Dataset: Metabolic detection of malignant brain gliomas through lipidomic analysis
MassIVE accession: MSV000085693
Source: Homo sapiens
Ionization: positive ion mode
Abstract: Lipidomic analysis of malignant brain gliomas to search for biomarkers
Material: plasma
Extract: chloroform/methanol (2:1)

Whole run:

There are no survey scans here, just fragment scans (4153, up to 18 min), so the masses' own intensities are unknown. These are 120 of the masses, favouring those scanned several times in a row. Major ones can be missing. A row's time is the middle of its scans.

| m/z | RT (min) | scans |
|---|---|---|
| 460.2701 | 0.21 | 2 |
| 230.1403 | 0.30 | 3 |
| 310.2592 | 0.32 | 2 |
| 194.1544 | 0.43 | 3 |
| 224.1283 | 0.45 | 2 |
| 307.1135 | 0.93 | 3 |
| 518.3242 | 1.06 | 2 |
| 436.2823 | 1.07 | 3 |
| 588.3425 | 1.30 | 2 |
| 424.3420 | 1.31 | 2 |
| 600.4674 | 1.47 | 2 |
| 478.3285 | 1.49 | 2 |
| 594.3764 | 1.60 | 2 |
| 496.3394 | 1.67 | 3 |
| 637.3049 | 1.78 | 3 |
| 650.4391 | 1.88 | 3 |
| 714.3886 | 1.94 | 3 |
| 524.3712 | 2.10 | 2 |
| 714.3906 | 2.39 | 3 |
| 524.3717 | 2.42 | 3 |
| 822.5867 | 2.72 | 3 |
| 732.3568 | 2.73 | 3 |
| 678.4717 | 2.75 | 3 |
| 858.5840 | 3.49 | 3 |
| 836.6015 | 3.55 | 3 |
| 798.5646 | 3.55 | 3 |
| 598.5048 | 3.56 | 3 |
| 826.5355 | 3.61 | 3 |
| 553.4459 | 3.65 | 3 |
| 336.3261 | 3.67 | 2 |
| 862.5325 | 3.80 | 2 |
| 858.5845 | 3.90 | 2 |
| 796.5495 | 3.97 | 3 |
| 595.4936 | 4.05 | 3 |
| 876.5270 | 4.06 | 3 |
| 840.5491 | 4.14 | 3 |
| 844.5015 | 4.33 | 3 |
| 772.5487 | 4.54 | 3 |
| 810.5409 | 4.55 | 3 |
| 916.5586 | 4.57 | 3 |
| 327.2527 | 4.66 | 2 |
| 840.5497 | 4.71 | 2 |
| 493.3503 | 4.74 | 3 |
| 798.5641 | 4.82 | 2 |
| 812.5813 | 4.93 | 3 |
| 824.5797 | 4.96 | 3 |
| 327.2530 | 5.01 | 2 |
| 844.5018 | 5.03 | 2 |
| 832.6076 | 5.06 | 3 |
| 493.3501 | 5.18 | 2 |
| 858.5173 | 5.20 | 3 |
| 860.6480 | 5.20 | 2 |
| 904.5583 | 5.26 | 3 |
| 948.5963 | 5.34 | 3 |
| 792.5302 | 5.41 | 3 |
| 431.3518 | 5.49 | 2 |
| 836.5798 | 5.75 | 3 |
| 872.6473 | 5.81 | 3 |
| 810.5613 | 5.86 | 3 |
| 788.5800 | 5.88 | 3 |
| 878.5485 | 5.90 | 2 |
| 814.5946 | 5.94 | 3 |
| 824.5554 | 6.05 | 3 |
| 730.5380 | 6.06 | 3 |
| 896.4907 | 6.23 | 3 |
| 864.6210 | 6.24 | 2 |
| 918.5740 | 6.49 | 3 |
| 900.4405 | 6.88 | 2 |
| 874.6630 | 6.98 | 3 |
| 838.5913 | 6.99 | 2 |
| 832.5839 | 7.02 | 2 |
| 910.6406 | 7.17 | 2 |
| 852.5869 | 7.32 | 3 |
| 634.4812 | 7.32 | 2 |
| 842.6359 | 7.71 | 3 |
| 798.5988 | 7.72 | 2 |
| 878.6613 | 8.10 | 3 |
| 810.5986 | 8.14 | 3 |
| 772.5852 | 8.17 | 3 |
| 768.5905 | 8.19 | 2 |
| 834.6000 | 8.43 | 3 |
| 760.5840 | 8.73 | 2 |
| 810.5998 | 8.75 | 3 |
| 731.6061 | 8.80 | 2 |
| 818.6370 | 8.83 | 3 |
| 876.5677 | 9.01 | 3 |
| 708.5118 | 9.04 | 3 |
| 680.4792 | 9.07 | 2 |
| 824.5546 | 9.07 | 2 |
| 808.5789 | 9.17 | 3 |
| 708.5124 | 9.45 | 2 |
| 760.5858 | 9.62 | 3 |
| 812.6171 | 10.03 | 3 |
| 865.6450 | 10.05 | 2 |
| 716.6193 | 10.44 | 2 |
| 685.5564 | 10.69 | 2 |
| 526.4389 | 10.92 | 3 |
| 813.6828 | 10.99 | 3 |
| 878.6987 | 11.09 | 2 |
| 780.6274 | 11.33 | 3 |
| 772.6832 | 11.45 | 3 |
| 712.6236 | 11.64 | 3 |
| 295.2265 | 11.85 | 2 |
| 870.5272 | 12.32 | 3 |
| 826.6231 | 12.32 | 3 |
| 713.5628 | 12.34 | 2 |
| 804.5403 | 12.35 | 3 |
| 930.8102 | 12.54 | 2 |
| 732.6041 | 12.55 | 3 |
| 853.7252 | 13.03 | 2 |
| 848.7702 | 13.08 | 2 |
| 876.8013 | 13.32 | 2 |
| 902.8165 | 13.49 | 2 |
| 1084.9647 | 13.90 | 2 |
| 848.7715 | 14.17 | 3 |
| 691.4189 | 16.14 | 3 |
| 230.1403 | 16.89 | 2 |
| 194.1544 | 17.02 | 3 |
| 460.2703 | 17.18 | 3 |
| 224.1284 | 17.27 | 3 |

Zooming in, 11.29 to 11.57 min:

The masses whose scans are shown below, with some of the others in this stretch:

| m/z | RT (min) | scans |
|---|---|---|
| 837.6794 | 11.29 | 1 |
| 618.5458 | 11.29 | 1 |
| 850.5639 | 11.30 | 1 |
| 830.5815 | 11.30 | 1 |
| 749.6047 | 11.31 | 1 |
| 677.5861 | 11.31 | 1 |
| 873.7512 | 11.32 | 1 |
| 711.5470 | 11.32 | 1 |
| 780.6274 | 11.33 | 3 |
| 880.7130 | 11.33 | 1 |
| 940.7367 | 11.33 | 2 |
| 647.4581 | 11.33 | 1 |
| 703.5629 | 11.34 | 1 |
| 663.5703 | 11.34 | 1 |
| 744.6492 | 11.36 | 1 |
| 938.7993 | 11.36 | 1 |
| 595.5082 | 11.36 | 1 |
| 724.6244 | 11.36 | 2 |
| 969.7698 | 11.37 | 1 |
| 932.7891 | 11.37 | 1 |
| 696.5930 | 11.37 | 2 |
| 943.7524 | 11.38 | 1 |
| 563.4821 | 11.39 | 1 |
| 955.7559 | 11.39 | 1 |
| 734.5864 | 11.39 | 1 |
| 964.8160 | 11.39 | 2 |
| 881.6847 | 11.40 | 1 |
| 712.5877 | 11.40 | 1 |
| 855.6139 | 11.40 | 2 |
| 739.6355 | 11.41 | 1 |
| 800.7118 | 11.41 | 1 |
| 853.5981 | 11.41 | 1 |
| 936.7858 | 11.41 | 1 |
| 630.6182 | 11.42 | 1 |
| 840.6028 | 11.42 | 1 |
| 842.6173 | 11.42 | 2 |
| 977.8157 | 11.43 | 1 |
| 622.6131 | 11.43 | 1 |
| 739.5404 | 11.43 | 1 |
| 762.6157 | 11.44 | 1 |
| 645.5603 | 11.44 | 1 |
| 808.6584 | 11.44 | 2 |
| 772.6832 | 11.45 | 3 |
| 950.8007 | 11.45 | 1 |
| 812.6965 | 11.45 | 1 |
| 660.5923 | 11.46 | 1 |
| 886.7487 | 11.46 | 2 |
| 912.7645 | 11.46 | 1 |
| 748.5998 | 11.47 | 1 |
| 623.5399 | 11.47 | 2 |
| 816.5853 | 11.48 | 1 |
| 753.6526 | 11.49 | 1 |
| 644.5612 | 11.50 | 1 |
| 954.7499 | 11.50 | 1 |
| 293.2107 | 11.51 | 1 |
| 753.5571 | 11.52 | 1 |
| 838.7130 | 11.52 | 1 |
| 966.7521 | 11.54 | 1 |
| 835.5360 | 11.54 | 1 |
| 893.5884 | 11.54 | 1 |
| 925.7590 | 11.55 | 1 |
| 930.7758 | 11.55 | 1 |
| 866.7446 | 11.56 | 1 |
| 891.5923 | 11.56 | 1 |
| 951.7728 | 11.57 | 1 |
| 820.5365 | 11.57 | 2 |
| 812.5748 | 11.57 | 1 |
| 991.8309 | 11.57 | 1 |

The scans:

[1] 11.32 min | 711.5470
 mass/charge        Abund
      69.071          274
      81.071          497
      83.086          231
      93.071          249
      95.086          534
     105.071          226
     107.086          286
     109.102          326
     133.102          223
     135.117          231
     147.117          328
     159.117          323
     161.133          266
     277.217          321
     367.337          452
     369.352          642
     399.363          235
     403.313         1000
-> Low-mass fragments fit 161.133 C12H17+, 159.117 C12H15+, 147.117 C11H15+, 135.117 C10H15+, 133.102 C10H13+, 109.102 C8H13+, 107.086 C8H11+, 105.071 C8H9+, 95.086 C7H11+, 93.071 C7H9+, 83.086 C6H11+, 81.071 C6H9+, 69.071 C5H9+. Tentative formulas, best first: C45H76O4P+, score 0.10.

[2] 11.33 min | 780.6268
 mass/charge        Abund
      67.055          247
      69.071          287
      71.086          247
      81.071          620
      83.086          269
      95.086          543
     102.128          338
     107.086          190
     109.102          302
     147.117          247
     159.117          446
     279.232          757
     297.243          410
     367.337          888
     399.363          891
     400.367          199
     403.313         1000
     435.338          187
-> Low-mass fragments fit 159.117 C12H15+, 147.117 C11H15+, 109.102 C8H13+, 107.086 C8H11+, 102.128 C6H16N+, 95.086 C7H11+, 83.086 C6H11+, 81.071 C6H9+, 71.086 C5H11+, 69.071 C5H9+, 67.055 C5H7+.

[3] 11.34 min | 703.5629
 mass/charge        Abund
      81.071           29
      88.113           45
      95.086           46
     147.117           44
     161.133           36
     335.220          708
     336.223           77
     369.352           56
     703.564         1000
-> Likely formula C45H76O4 ([M+Na]+, ion C45H76NaO4+). Class: Steroids and steroid derivatives.
Annotated peaks: m/z 703.564 C45H76NaO4+ precursor; m/z 335.220 C18H32NaO4+; m/z 161.133 C12H17+; m/z 147.117 C11H15+; m/z 95.086 C7H11+; m/z 81.071 C6H9+

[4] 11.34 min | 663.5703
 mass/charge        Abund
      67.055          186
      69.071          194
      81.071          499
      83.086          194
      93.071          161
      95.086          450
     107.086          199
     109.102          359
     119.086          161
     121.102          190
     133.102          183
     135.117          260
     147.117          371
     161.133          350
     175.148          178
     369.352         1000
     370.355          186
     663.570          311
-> Likely formula C45H74O3 ([M+H]+, ion C45H75O3+). Class: Steroids and steroid derivatives.
Annotated peaks: m/z 663.570 C45H75O3+ precursor; m/z 369.352 C27H45+; m/z 175.148 C13H19+; m/z 161.133 C12H17+; m/z 147.117 C11H15+; m/z 135.117 C10H15+; m/z 133.102 C10H13+; m/z 121.102 C9H13+; m/z 119.086 C9H11+; m/z 109.102 C8H13+; m/z 107.086 C8H11+; m/z 95.086 C7H11+; m/z 93.071 C7H9+; m/z 83.086 C6H11+; m/z 81.071 C6H9+; m/z 69.071 C5H9+; m/z 67.055 C5H7+

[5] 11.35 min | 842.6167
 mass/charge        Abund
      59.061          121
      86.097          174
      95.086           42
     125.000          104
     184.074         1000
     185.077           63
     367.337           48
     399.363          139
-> Low-mass fragments fit 86.097 C5H12N+, 59.061 C2H7N2+.

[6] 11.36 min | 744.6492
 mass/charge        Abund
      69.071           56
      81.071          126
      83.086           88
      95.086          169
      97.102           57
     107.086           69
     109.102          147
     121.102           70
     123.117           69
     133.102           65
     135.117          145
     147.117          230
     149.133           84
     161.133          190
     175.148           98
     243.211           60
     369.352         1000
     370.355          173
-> Likely formula C47H82O5 ([M+NH4]+, ion C47H86NO5+).
Annotated peaks: m/z 369.352 C27H45+; m/z 243.211 C18H27+; m/z 175.148 C13H19+; m/z 161.133 C12H17+; m/z 149.133 C11H17+; m/z 147.117 C11H15+; m/z 135.117 C10H15+; m/z 133.102 C10H13+; m/z 123.117 C9H15+; m/z 121.102 C9H13+; m/z 109.102 C8H13+; m/z 107.086 C8H11+; m/z 97.102 C7H13+; m/z 95.086 C7H11+; m/z 83.086 C6H11+; m/z 81.071 C6H9+; m/z 69.071 C5H9+

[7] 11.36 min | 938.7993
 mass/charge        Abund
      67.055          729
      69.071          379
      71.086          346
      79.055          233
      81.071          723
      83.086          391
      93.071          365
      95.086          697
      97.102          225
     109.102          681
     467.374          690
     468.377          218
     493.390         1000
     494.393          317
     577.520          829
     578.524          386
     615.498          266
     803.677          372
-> Low-mass fragments fit 109.102 C8H13+, 97.102 C7H13+, 95.086 C7H11+, 93.071 C7H9+, 83.086 C6H11+, 81.071 C6H9+, 79.055 C6H7+, 71.086 C5H11+, 69.071 C5H9+, 67.055 C5H7+.

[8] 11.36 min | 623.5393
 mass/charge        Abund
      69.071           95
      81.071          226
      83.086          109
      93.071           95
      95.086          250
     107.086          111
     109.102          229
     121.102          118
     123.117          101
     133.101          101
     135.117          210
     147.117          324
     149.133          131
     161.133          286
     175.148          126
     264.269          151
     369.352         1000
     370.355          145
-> Tentatively the lipid CE 15:2;O (C42H70O3, [M+H]+).
Annotated peaks: m/z 369.352 C27H45+; m/z 175.148 C13H19+; m/z 161.133 C12H17+; m/z 149.133 C11H17+; m/z 147.117 C11H15+; m/z 135.117 C10H15+; m/z 133.101 C10H13+; m/z 123.117 C9H15+; m/z 121.102 C9H13+; m/z 109.102 C8H13+; m/z 107.086 C8H11+; m/z 95.086 C7H11+; m/z 93.071 C7H9+; m/z 83.086 C6H11+; m/z 81.071 C6H9+; m/z 69.071 C5H9+

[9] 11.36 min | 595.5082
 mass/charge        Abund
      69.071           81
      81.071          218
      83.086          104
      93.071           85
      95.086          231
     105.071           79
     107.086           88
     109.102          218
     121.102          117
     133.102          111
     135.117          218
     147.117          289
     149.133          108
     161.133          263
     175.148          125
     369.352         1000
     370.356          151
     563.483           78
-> Tentative formulas, best first: C40H67O3+, score 0.71. Top candidate: [M+H]+ of C40H66O3. If C40H67O3+: peaks explained: 563.483 C39H63O2+, 369.352 C27H45+, 175.148 C13H19+, 161.133 C12H17+, 149.133 C11H17+, 147.117 C11H15+, 135.117 C10H15+, 133.102 C10H13+, 121.102 C9H13+, 109.102 C8H13+, 107.086 C8H11+, 105.071 C8H9+, 95.086 C7H11+, 93.071 C7H9+, 83.086 C6H11+, 81.071 C6H9+, 69.071 C5H9+.

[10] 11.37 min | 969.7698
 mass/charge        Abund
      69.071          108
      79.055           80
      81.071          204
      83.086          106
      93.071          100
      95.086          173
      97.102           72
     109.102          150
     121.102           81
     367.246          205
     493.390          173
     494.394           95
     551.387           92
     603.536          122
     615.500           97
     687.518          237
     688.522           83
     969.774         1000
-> Low-mass fragments fit 121.102 C9H13+, 109.102 C8H13+, 97.102 C7H13+, 95.086 C7H11+, 93.071 C7H9+, 83.086 C6H11+, 81.071 C6H9+, 79.055 C6H7+, 69.071 C5H9+.

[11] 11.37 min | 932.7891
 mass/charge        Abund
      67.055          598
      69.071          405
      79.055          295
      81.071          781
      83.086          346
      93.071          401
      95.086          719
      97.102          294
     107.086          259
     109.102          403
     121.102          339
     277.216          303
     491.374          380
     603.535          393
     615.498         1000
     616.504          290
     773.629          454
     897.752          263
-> The ion is C57H106NO8+. Class: Glycerolipids.
Annotated peaks: m/z 773.629 C48H85O7+ loss of C9H21NO; m/z 615.498 C39H67O5+; m/z 603.535 C39H71O4+; m/z 491.374 C30H51O5+; m/z 277.216 C18H29O2+; m/z 121.102 C9H13+; m/z 109.102 C8H13+; m/z 107.086 C8H11+; m/z 97.102 C7H13+; m/z 95.086 C7H11+; m/z 93.071 C7H9+; m/z 83.086 C6H11+; m/z 81.071 C6H9+; m/z 79.055 C6H7+; m/z 69.071 C5H9+; m/z 67.055 C5H7+

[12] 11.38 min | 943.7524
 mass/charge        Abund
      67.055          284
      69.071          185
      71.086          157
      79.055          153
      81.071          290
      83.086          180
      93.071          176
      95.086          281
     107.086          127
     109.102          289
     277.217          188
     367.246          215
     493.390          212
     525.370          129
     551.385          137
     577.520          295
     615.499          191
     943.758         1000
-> Low-mass fragments fit 109.102 C8H13+, 107.086 C8H11+, 95.086 C7H11+, 93.071 C7H9+, 83.086 C6H11+, 81.071 C6H9+, 79.055 C6H7+, 71.086 C5H11+, 69.071 C5H9+, 67.055 C5H7+.

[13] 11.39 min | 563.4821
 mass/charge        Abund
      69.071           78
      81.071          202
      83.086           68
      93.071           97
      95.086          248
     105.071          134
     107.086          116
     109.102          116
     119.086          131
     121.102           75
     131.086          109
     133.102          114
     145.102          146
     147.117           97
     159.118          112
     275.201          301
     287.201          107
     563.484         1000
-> Tentative formulas, best first: C39H63O2+, score 0.83. If C39H63O2+: fragments: 287.201 C19H27O2+, 275.201 C18H27O2+, 159.118 C12H15+, 147.117 C11H15+, 145.102 C11H13+, 133.102 C10H13+, 131.086 C10H11+, 121.102 C9H13+, 119.086 C9H11+, 109.102 C8H13+, 107.086 C8H11+, 105.071 C8H9+, 95.086 C7H11+, 93.071 C7H9+, 83.086 C6H11+, 81.071 C6H9+, 69.071 C5H9+.

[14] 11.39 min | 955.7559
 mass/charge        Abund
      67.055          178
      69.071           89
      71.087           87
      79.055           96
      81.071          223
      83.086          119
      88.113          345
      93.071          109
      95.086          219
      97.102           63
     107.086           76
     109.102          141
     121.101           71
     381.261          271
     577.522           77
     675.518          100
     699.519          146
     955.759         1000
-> Low-mass fragments fit 121.101 C9H13+, 109.102 C8H13+, 107.086 C8H11+, 97.102 C7H13+, 95.086 C7H11+, 93.071 C7H9+, 88.113 C5H14N+, 83.086 C6H11+, 81.071 C6H9+, 79.055 C6H7+, 71.087 C5H11+, 69.071 C5H9+, 67.055 C5H7+.

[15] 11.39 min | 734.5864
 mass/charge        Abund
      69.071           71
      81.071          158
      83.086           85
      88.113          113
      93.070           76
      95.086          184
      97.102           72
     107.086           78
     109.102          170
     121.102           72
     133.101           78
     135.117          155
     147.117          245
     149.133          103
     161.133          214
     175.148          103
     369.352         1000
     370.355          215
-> The ion is C42H81NNaO7+. This ion alone may not settle the call.
Annotated peaks: m/z 175.148 C13H19+; m/z 161.133 C12H17+; m/z 149.133 C11H17+; m/z 147.117 C11H15+; m/z 135.117 C10H15+; m/z 133.101 C10H13+; m/z 121.102 C9H13+; m/z 109.102 C8H13+; m/z 107.086 C8H11+; m/z 97.102 C7H13+; m/z 95.086 C7H11+; m/z 93.070 C7H9+; m/z 88.113 C5H14N+; m/z 83.086 C6H11+; m/z 81.071 C6H9+; m/z 69.071 C5H9+

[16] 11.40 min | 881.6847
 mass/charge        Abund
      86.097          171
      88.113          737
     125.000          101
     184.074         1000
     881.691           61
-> Low-mass fragments fit 88.113 C5H14N+, 86.097 C5H12N+.

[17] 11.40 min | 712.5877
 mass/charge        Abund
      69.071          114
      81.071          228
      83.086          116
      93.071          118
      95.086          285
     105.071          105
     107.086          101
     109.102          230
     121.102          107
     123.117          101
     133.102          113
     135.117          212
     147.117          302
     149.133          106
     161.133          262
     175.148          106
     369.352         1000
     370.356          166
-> Tentative formulas, best first: C45H78NO5+, score 0.56. Top candidate: [M+NH4]+ of C45H74O5. If C45H78NO5+: fragments: 369.352 C27H45+, 175.148 C13H19+, 161.133 C12H17+, 149.133 C11H17+, 147.117 C11H15+, 135.117 C10H15+, 133.102 C10H13+, 123.117 C9H15+, 121.102 C9H13+, 109.102 C8H13+, 107.086 C8H11+, 105.071 C8H9+, 95.086 C7H11+, 93.071 C7H9+, 83.086 C6H11+, 81.071 C6H9+, 69.071 C5H9+.

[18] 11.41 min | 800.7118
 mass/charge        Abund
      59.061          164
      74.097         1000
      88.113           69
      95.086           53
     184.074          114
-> Low-mass fragments fit 95.086 C7H11+, 88.113 C5H14N+, 74.097 C4H12N+, 59.061 C2H7N2+.

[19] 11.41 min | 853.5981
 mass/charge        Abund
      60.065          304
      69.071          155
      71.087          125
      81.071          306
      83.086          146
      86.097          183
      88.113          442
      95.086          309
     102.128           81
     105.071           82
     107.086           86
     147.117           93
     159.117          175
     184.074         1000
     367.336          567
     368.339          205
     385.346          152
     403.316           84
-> Low-mass fragments fit 159.117 C12H15+, 147.117 C11H15+, 107.086 C8H11+, 105.071 C8H9+, 102.128 C6H16N+, 95.086 C7H11+, 88.113 C5H14N+, 86.097 C5H12N+, 83.086 C6H11+, 81.071 C6H9+, 71.087 C5H11+, 69.071 C5H9+.

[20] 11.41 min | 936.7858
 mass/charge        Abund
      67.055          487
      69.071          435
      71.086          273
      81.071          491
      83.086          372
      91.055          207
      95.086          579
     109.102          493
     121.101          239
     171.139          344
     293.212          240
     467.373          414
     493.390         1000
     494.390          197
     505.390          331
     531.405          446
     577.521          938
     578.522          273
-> Ion formula probably C56H106NO9+. This ion alone may not settle the call.
Annotated peaks: m/z 577.521 C37H69O4+; m/z 505.390 C31H53O5+; m/z 493.390 C30H53O5+; m/z 467.373 C28H51O5+; m/z 293.212 C18H29O3+; m/z 171.139 C10H19O2+; m/z 121.101 C9H13+; m/z 109.102 C8H13+; m/z 95.086 C7H11+; m/z 91.055 C7H7+; m/z 83.086 C6H11+; m/z 81.071 C6H9+; m/z 71.086 C5H11+; m/z 69.071 C5H9+; m/z 67.055 C5H7+

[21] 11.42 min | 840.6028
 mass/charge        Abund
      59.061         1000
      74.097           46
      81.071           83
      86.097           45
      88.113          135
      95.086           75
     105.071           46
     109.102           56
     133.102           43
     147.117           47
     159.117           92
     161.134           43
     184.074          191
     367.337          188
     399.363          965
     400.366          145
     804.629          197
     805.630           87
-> Neutral losses: HCl to 804.629. Low-mass fragments fit 159.117 C12H15+, 109.102 C8H13+, 95.086 C7H11+, 88.113 C5H14N+, 81.071 C6H9+, 59.061 C2H7N2+.

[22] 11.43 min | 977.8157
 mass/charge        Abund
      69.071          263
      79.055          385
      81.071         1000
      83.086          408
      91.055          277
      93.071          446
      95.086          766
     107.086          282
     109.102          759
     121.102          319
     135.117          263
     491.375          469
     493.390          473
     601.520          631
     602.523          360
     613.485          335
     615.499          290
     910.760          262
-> Low-mass fragments fit 135.117 C10H15+, 121.102 C9H13+, 109.102 C8H13+, 107.086 C8H11+, 95.086 C7H11+, 93.071 C7H9+, 91.055 C7H7+, 83.086 C6H11+, 81.071 C6H9+, 79.055 C6H7+, 69.071 C5H9+. Commonly read as 91.055 (benzyl or tropylium), though other structures fit.

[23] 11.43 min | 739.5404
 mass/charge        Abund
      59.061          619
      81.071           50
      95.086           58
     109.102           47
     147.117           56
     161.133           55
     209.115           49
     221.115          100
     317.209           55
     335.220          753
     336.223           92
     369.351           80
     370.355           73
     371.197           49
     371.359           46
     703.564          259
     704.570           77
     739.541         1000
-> Neutral losses: HCl to 703.564. Low-mass fragments fit 161.133 C12H17+, 147.117 C11H15+, 109.102 C8H13+, 95.086 C7H11+, 81.071 C6H9+, 59.061 C2H7N2+.

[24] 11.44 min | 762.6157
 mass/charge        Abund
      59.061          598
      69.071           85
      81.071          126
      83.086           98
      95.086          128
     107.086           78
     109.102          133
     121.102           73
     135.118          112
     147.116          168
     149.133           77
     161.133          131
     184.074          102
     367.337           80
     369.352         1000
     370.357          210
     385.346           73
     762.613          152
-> Low-mass fragments fit 161.133 C12H17+, 149.133 C11H17+, 135.118 C10H15+, 121.102 C9H13+, 109.102 C8H13+, 107.086 C8H11+, 95.086 C7H11+, 83.086 C6H11+, 81.071 C6H9+, 69.071 C5H9+, 59.061 C2H7N2+.

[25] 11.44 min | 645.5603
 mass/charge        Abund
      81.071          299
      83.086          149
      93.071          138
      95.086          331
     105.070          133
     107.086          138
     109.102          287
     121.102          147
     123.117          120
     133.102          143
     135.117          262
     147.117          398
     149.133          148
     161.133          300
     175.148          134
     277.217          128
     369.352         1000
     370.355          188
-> Likely the lipid CE 18:4 (C45H72O2, [M+H]+).
Annotated peaks: m/z 369.352 C27H45+; m/z 277.217 C18H29O2+; m/z 175.148 C13H19+; m/z 161.133 C12H17+; m/z 149.133 C11H17+; m/z 147.117 C11H15+; m/z 135.117 C10H15+; m/z 133.102 C10H13+; m/z 123.117 C9H15+; m/z 121.102 C9H13+; m/z 109.102 C8H13+; m/z 107.086 C8H11+; m/z 105.070 C8H9+; m/z 95.086 C7H11+; m/z 93.071 C7H9+; m/z 83.086 C6H11+; m/z 81.071 C6H9+

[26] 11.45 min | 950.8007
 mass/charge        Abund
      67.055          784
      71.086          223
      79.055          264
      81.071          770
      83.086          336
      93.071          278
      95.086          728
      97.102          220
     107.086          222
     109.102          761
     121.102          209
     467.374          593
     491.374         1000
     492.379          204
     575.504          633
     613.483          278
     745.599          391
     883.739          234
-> Low-mass fragments fit 121.102 C9H13+, 109.102 C8H13+, 107.086 C8H11+, 97.102 C7H13+, 95.086 C7H11+, 93.071 C7H9+, 83.086 C6H11+, 81.071 C6H9+, 79.055 C6H7+, 71.086 C5H11+, 67.055 C5H7+.

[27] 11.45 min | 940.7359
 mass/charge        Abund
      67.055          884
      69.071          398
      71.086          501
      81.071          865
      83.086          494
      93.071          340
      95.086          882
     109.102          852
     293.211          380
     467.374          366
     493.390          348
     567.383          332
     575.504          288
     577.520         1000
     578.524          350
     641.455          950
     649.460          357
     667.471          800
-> Low-mass fragments fit 109.102 C8H13+, 95.086 C7H11+, 93.071 C7H9+, 83.086 C6H11+, 81.071 C6H9+, 71.086 C5H11+, 69.071 C5H9+, 67.055 C5H7+.

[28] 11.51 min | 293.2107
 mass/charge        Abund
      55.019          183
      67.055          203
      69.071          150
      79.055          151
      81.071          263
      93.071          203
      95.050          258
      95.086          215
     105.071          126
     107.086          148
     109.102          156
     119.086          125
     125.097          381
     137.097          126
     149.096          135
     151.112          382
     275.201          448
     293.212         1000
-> The ion is C18H29O3+. Class: Fatty Acyls.
Annotated peaks: m/z 293.212 C18H29O3+ precursor; m/z 275.201 C18H27O2+ loss of H2O; m/z 151.112 C10H15O+ loss of C8H14O2; m/z 149.096 C10H13O+ loss of C8H16O2; m/z 137.097 C9H13O+ loss of C9H16O2; m/z 125.097 C8H13O+ loss of C10H16O2; m/z 119.086 C9H11+ loss of C9H18O3; m/z 109.102 C8H13+ loss of C10H16O3; m/z 107.086 C8H11+ loss of C10H18O3; m/z 105.071 C8H9+ loss of C10H20O3; m/z 95.086 C7H11+ loss of C11H18O3; m/z 95.050 C6H7O+ loss of C12H22O2; m/z 93.071 C7H9+; m/z 81.071 C6H9+; m/z 79.055 C6H7+; m/z 69.071 C5H9+; m/z 67.055 C5H7+; m/z 55.019 C3H3O+

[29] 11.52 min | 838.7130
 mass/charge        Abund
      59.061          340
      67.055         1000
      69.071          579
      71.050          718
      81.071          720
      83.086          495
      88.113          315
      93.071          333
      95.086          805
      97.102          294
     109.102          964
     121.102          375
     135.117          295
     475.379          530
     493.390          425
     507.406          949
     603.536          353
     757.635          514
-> The ion is C50H96NO8+. Class: Glycerolipids.
Annotated peaks: m/z 757.635 C48H85O6+; m/z 603.536 C39H71O4+; m/z 507.406 C31H55O5+; m/z 493.390 C30H53O5+; m/z 135.117 C10H15+; m/z 121.102 C9H13+; m/z 109.102 C8H13+; m/z 97.102 C7H13+; m/z 95.086 C7H11+; m/z 93.071 C7H9+; m/z 83.086 C6H11+; m/z 81.071 C6H9+; m/z 71.050 C4H7O+; m/z 69.071 C5H9+; m/z 67.055 C5H7+

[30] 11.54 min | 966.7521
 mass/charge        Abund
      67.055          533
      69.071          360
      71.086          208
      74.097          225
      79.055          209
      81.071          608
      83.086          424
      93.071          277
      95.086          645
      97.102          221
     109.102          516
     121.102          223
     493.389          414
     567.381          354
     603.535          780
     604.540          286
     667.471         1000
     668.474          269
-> The ion is C61H101NNaO6+. This ion alone may not settle the call.
Annotated peaks: m/z 667.471 C43H64NaO4+; m/z 567.381 C37H52NaO3+; m/z 121.102 C9H13+; m/z 109.102 C8H13+; m/z 97.102 C7H13+; m/z 95.086 C7H11+; m/z 93.071 C7H9+; m/z 83.086 C6H11+; m/z 81.071 C6H9+; m/z 79.055 C6H7+; m/z 74.097 C4H12N+; m/z 71.086 C5H11+; m/z 69.071 C5H9+; m/z 67.055 C5H7+

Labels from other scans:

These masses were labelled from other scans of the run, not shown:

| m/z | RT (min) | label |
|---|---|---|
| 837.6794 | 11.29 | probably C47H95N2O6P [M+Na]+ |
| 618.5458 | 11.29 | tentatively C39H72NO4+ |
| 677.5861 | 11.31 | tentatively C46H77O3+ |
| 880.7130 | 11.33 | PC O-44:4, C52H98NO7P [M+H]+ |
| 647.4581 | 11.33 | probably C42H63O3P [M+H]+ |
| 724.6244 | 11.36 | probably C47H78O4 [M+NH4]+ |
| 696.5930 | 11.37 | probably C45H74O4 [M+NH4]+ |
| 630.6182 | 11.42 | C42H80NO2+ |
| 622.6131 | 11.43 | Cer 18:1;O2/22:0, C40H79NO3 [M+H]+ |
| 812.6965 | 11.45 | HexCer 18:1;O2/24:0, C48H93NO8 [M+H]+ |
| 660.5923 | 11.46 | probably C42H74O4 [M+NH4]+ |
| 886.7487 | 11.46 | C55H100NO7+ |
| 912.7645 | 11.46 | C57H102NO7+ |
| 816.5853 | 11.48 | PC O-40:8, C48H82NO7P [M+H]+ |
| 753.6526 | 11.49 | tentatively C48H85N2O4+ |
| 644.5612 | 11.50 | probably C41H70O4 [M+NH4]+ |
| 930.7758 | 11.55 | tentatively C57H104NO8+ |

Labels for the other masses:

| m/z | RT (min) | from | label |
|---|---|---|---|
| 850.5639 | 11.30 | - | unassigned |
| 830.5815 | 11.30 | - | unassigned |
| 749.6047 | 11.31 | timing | probably [M+Na]+ of the molecule that gives 744.6492 (C47H82O5) |
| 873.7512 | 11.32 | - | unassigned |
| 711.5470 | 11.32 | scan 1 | unassigned |
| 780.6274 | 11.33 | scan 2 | unassigned |
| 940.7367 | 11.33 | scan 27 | unassigned |
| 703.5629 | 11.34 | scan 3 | probably C45H76O4 [M+Na]+ |
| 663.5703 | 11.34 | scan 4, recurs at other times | probably C45H74O3 [M+H]+ (perhaps background, or a peak's tail) |
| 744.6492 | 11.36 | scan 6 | probably C47H82O5 [M+NH4]+ |
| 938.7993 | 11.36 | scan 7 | unassigned |
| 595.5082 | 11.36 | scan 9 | unassigned |
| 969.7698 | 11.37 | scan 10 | unassigned |
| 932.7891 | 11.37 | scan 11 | C57H106NO8+ |
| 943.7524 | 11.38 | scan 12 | unassigned |
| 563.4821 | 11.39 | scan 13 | unassigned |
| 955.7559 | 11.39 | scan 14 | unassigned |
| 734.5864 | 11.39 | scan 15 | probably C42H81NNaO7+ |
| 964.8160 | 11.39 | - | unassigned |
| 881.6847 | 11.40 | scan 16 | unassigned |
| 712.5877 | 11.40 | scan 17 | unassigned |
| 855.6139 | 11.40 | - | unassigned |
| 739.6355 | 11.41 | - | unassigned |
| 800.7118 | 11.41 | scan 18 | unassigned |
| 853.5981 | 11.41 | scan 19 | unassigned |
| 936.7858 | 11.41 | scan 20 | tentatively C56H106NO9+ |
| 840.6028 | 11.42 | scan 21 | unassigned |
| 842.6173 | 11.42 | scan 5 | unassigned |
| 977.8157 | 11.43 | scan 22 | unassigned |
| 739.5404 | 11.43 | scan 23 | unassigned |
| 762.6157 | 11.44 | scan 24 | unassigned |
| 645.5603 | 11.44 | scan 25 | likely CE 18:4, C45H72O2 [M+H]+ |
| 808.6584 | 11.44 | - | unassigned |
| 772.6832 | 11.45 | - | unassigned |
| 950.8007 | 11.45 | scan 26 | unassigned |
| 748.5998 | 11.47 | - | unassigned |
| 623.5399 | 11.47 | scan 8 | tentatively CE 15:2;O, C42H70O3 [M+H]+ |
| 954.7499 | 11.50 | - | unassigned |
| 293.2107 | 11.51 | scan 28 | C18H29O3+ |
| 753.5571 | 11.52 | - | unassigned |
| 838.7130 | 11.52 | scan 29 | C50H96NO8+ |
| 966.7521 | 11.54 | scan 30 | probably C61H101NNaO6+ |
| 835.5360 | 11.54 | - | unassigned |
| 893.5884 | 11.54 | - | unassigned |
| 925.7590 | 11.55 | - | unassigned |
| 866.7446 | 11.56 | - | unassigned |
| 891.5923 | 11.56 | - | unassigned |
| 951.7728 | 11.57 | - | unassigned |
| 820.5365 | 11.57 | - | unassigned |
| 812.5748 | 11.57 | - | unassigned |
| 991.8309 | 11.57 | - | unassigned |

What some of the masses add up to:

- At 11.36 min, 2 masses probably come from one molecule, C47H82O5: 744.6492 [M+NH4]+ and 749.6047 [M+Na]+.